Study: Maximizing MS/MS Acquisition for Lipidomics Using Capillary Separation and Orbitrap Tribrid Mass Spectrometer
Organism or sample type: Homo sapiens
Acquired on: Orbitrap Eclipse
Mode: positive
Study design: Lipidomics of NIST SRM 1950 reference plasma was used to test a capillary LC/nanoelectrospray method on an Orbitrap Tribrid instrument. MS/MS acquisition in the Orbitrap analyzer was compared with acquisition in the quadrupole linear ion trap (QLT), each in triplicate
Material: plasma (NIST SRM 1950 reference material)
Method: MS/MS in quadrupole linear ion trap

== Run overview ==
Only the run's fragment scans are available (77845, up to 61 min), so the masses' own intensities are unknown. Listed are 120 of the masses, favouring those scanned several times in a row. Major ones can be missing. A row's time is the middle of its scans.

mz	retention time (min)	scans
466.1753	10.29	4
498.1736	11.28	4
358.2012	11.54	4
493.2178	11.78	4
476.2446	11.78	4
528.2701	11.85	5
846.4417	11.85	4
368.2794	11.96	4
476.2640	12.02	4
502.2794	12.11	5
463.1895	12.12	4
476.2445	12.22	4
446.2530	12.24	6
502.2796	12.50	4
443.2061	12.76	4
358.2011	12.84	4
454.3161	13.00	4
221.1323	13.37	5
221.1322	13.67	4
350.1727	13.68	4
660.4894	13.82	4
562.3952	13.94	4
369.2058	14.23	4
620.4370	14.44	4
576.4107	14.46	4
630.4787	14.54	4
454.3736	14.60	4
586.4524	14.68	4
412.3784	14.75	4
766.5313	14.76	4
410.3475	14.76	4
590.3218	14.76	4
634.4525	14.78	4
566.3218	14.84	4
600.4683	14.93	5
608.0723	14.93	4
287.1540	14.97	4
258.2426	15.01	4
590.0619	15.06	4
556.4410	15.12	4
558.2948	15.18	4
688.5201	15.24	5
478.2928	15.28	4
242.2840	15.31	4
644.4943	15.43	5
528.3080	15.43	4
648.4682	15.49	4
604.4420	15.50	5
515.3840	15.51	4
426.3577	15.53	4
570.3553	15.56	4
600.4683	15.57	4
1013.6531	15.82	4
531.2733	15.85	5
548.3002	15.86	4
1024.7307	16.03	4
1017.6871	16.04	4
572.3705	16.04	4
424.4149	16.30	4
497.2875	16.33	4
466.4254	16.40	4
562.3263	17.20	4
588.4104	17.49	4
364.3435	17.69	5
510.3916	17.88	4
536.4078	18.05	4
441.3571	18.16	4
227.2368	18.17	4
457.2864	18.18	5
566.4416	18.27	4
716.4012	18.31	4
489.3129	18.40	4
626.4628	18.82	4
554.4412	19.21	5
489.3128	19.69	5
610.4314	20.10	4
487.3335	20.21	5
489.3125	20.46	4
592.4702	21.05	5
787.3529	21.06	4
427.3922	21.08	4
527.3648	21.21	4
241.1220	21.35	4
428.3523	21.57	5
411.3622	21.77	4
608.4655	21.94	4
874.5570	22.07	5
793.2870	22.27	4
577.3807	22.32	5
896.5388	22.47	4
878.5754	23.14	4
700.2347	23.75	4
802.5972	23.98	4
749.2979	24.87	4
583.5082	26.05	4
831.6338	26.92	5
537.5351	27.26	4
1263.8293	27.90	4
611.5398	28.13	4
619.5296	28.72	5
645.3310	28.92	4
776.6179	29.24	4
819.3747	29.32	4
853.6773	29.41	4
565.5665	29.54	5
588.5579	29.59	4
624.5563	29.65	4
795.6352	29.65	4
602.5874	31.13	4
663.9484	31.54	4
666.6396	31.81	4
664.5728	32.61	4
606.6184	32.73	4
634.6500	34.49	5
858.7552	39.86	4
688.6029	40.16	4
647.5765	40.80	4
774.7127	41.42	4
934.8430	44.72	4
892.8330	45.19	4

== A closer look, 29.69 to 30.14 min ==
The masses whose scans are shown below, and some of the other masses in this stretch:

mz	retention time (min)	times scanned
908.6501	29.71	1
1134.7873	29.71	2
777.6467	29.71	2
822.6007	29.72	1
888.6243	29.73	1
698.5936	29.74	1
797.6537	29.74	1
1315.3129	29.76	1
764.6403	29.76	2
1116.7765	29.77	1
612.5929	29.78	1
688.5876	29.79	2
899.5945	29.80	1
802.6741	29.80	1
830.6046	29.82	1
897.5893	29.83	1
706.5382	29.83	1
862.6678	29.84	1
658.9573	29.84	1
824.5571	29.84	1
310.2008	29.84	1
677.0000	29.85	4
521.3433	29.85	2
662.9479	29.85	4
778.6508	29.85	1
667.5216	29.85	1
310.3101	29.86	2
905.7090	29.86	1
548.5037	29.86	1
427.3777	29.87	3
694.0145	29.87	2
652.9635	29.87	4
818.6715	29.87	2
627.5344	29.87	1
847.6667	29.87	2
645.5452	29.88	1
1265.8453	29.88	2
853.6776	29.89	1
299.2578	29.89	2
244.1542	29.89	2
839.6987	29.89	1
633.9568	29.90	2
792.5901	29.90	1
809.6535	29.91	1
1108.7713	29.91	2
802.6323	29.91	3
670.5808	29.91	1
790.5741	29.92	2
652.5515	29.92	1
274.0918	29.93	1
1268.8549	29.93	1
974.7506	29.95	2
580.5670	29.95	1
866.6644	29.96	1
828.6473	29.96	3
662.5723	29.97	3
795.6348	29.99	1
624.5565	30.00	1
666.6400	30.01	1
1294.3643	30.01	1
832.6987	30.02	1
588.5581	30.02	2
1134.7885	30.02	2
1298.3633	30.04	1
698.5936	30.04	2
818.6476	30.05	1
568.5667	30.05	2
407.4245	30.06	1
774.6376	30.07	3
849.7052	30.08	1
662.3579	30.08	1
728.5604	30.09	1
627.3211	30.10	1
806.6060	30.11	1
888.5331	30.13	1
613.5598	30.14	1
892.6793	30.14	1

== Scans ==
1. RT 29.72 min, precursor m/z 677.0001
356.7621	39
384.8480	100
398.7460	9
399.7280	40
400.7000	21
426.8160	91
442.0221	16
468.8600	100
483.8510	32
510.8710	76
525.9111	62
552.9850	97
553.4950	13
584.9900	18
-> Reads as inorganic or metal-containing ion. (p = 0.65)

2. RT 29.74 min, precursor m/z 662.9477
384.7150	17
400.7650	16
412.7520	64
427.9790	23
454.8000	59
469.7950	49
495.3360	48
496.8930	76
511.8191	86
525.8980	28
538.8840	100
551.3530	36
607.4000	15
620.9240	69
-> Reads as inorganic or metal-containing ion. (p = 0.65)

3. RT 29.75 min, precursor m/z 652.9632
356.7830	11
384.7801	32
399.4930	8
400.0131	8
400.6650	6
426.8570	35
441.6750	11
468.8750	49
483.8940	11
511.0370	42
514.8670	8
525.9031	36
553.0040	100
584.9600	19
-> Reads as inorganic or metal-containing ion. (p = 0.65)

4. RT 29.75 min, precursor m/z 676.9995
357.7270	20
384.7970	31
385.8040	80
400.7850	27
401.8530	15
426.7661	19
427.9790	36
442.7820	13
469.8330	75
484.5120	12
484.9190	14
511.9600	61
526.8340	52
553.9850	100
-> Reads as inorganic or metal-containing ion. (p = 0.65)

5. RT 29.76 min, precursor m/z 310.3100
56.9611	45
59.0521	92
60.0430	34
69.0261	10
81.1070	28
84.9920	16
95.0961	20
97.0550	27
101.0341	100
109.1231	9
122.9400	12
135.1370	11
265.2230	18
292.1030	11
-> Best ion formula, uncertain: C20H40NO+. A better scan would help confirm this. Some main peaks are unassigned, so the spectrum may be mixed.

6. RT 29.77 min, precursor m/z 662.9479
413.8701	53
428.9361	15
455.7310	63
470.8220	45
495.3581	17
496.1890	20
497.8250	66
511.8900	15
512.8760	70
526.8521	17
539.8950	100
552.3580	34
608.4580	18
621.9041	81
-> Reads as inorganic or metal-containing ion. (p = 0.65)

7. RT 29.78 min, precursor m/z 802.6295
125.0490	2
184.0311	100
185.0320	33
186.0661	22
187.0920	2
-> Ion C45H89NO8P+, likely [M+H]+ of C45H88NO8P; structure open. A better scan would help confirm this. (p = 0.74).
Peak formulas, by exact mass: 186.0661: C12H10O2+•

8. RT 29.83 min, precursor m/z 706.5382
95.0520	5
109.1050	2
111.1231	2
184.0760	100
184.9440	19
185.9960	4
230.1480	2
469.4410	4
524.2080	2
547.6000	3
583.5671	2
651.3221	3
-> Probably PC 30:0, C38H76NO8P, as [M+H]+. (p = 0.74).
Peak formulas, by exact mass: 184.0760: C12H10NO+

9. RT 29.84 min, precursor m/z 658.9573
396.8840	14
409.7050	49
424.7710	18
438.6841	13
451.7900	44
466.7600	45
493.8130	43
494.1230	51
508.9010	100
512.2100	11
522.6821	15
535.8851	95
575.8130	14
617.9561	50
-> Reads as inorganic or metal-containing ion. (p = 0.65)

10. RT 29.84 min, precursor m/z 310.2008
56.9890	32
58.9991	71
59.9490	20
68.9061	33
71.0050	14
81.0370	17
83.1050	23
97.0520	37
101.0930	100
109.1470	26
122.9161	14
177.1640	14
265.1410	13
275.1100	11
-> Best ion formula, uncertain: C17H28NO4+. A better scan would help confirm this. Some main peaks are unassigned, so the spectrum may be mixed.

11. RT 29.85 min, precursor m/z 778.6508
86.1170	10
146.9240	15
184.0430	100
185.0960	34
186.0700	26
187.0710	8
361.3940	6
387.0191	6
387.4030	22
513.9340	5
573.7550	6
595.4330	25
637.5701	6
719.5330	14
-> A weak lead: PC O-35:1, C43H86NO7P, [M+NH4]+. The selected precursor is its M+1 isotope peak. (p = 0.62)

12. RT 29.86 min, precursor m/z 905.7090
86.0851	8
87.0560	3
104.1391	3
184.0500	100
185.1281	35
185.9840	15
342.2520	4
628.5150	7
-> Best ion formula, uncertain: C53H98N2O7P+. This ion alone may not settle the call.

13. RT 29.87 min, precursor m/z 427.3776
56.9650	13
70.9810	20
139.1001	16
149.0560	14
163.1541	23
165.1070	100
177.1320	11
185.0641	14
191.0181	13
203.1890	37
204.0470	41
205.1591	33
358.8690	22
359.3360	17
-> Best ion formula, uncertain: C26H51O4+. A better scan would help confirm this. Some main peaks are unassigned, so the spectrum may be mixed.

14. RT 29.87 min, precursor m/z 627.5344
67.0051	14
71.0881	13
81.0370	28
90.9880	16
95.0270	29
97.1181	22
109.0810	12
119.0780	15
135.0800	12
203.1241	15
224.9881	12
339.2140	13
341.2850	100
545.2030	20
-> Best ion formula, uncertain: C41H71O4+.

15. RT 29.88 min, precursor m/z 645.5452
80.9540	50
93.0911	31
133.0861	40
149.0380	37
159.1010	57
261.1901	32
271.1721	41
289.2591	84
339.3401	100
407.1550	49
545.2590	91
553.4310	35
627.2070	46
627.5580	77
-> Not annotated.

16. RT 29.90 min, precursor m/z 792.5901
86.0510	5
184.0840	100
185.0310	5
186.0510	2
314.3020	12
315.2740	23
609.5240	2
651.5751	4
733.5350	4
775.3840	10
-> Best ion formula, uncertain: C46H83NO7P+. A better scan would help confirm this. Some main peaks are unassigned, so the spectrum may be mixed.

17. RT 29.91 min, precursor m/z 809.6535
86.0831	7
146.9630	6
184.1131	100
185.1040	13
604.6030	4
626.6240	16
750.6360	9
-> Best ion formula, uncertain: C47H90N2O6P+. This ion alone may not settle the call.

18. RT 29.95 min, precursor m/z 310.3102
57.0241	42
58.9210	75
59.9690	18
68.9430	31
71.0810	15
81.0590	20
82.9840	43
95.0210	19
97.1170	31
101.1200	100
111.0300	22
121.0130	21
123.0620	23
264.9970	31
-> Best ion formula, uncertain: C20H40NO+. Some main peaks are unassigned, so the spectrum may be mixed.

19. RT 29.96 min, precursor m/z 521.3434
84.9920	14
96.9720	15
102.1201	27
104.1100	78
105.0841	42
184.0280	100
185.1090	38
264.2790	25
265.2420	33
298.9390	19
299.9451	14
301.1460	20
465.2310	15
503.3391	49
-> Best ion formula, uncertain: C26H51NO7P+. The selected precursor is its M+1 isotope peak.

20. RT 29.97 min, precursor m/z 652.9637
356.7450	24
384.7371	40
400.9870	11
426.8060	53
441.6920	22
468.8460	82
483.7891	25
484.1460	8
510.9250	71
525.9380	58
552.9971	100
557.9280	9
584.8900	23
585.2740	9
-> Reads as inorganic or metal-containing ion. (p = 0.65)

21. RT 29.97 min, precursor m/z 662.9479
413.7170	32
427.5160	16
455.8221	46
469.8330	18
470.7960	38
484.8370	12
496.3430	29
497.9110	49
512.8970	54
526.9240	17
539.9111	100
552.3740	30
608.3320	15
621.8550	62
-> Reads as inorganic or metal-containing ion. (p = 0.65)

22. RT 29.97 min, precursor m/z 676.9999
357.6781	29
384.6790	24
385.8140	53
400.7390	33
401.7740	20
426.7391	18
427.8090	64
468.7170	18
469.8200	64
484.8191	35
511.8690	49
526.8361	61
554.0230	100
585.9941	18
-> Reads as inorganic or metal-containing ion. (p = 0.65)

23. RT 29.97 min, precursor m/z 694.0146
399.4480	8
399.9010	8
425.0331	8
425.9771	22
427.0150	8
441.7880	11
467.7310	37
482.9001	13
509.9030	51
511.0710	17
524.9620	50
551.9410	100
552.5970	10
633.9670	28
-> Reads as inorganic or metal-containing ion. (p = 0.65)

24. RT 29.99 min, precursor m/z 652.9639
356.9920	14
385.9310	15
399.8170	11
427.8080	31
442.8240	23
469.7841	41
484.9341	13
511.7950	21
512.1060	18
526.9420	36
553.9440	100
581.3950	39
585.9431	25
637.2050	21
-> Reads as inorganic or metal-containing ion. (p = 0.65)

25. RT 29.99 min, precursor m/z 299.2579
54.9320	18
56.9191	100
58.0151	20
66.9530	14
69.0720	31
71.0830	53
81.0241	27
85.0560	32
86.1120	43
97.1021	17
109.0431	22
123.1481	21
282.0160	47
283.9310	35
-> Best ion formula, uncertain: C18H35O3+. Some main peaks are unassigned, so the spectrum may be mixed.

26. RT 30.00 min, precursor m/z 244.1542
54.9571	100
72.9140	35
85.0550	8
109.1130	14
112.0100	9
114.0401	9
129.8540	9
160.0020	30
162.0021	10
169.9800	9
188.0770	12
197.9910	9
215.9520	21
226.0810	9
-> Best ion formula, uncertain: C12H22NO4+. Some main peaks are unassigned, so the spectrum may be mixed.

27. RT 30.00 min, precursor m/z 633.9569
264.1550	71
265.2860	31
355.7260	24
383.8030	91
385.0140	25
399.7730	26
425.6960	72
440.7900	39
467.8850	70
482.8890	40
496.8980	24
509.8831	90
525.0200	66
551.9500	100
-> Reads as inorganic or metal-containing ion. (p = 0.65)

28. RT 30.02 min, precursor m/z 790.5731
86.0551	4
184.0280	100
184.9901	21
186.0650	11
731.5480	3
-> A weak lead: PC O-38:7, C46H81NO7P, [M]+. A better scan would help confirm this. (p = 0.62).
Peak formulas, by exact mass: 184.0280: C8H9O3P+•

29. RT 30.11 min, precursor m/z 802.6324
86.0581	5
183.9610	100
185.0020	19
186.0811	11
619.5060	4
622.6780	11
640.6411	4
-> Best ion formula, uncertain: C45H89NO8P+. Some main peaks are unassigned, so the spectrum may be mixed.

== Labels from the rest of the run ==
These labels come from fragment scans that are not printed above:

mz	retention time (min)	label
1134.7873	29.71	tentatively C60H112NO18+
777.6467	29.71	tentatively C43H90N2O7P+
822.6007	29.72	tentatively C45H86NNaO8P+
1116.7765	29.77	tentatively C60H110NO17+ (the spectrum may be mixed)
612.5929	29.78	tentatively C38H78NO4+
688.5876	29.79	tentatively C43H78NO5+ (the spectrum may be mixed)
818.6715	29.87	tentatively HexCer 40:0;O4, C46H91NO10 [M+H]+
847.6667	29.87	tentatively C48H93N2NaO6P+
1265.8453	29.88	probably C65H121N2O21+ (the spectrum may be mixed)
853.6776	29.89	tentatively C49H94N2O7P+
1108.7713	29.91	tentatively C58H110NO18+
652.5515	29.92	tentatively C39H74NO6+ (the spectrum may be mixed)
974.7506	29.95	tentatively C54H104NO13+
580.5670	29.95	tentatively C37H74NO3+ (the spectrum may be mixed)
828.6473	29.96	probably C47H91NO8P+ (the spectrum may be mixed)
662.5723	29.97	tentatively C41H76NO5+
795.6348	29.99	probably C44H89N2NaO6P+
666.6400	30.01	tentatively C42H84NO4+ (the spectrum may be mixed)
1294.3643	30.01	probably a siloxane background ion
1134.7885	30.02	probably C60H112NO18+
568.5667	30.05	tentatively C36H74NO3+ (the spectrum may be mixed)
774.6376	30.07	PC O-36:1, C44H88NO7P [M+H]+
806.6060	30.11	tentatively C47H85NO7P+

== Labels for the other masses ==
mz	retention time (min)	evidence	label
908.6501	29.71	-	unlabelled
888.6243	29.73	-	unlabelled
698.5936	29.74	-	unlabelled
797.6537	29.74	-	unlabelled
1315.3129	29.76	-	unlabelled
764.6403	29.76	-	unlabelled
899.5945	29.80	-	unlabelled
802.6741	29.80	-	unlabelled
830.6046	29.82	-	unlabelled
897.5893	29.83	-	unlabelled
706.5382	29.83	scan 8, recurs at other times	likely PC 30:0, C38H76NO8P [M+H]+ (perhaps background, or a peak's tail)
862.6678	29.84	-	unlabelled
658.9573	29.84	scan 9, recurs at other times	probably an inorganic or metal-containing ion (perhaps background, or a peak's tail)
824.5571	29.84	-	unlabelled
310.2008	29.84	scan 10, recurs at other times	tentatively C17H28NO4+ (the spectrum may be mixed) (perhaps background, or a peak's tail)
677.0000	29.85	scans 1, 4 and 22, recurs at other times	probably an inorganic or metal-containing ion (perhaps background, or a peak's tail)
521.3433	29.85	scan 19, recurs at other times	perhaps an isotope peak of C26H51NO7P+ (perhaps background, or a peak's tail)
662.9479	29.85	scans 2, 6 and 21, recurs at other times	probably an inorganic or metal-containing ion (perhaps background, or a peak's tail)
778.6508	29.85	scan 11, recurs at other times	perhaps an isotope peak of C43H90N2O7P+ (perhaps background, or a peak's tail)
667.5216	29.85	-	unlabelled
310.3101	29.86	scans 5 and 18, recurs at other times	tentatively C20H40NO+ (the spectrum may be mixed) (perhaps background, or a peak's tail)
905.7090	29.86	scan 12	tentatively C53H98N2O7P+
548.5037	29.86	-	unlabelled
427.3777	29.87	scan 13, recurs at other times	tentatively C26H51O4+ (the spectrum may be mixed) (perhaps background, or a peak's tail)
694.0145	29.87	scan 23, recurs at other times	probably an inorganic or metal-containing ion (perhaps background, or a peak's tail)
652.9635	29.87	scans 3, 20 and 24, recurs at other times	probably an inorganic or metal-containing ion (perhaps background, or a peak's tail)
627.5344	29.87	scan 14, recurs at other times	tentatively C41H71O4+ (perhaps background, or a peak's tail)
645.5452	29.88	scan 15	unlabelled
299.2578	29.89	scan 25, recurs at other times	tentatively C18H35O3+ (the spectrum may be mixed) (perhaps background, or a peak's tail)
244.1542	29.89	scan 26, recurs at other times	tentatively C12H22NO4+ (the spectrum may be mixed) (perhaps background, or a peak's tail)
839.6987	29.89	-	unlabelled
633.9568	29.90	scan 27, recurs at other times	probably an inorganic or metal-containing ion (perhaps background, or a peak's tail)
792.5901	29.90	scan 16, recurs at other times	tentatively C46H83NO7P+ (the spectrum may be mixed) (perhaps background, or a peak's tail)
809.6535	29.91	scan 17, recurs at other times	tentatively C47H90N2O6P+ (perhaps background, or a peak's tail)
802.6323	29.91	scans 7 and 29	probably C45H88NO8P [M+H]+
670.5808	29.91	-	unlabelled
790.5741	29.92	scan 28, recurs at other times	tentatively PC O-38:7, C46H81NO7P [M]+ (perhaps background, or a peak's tail)
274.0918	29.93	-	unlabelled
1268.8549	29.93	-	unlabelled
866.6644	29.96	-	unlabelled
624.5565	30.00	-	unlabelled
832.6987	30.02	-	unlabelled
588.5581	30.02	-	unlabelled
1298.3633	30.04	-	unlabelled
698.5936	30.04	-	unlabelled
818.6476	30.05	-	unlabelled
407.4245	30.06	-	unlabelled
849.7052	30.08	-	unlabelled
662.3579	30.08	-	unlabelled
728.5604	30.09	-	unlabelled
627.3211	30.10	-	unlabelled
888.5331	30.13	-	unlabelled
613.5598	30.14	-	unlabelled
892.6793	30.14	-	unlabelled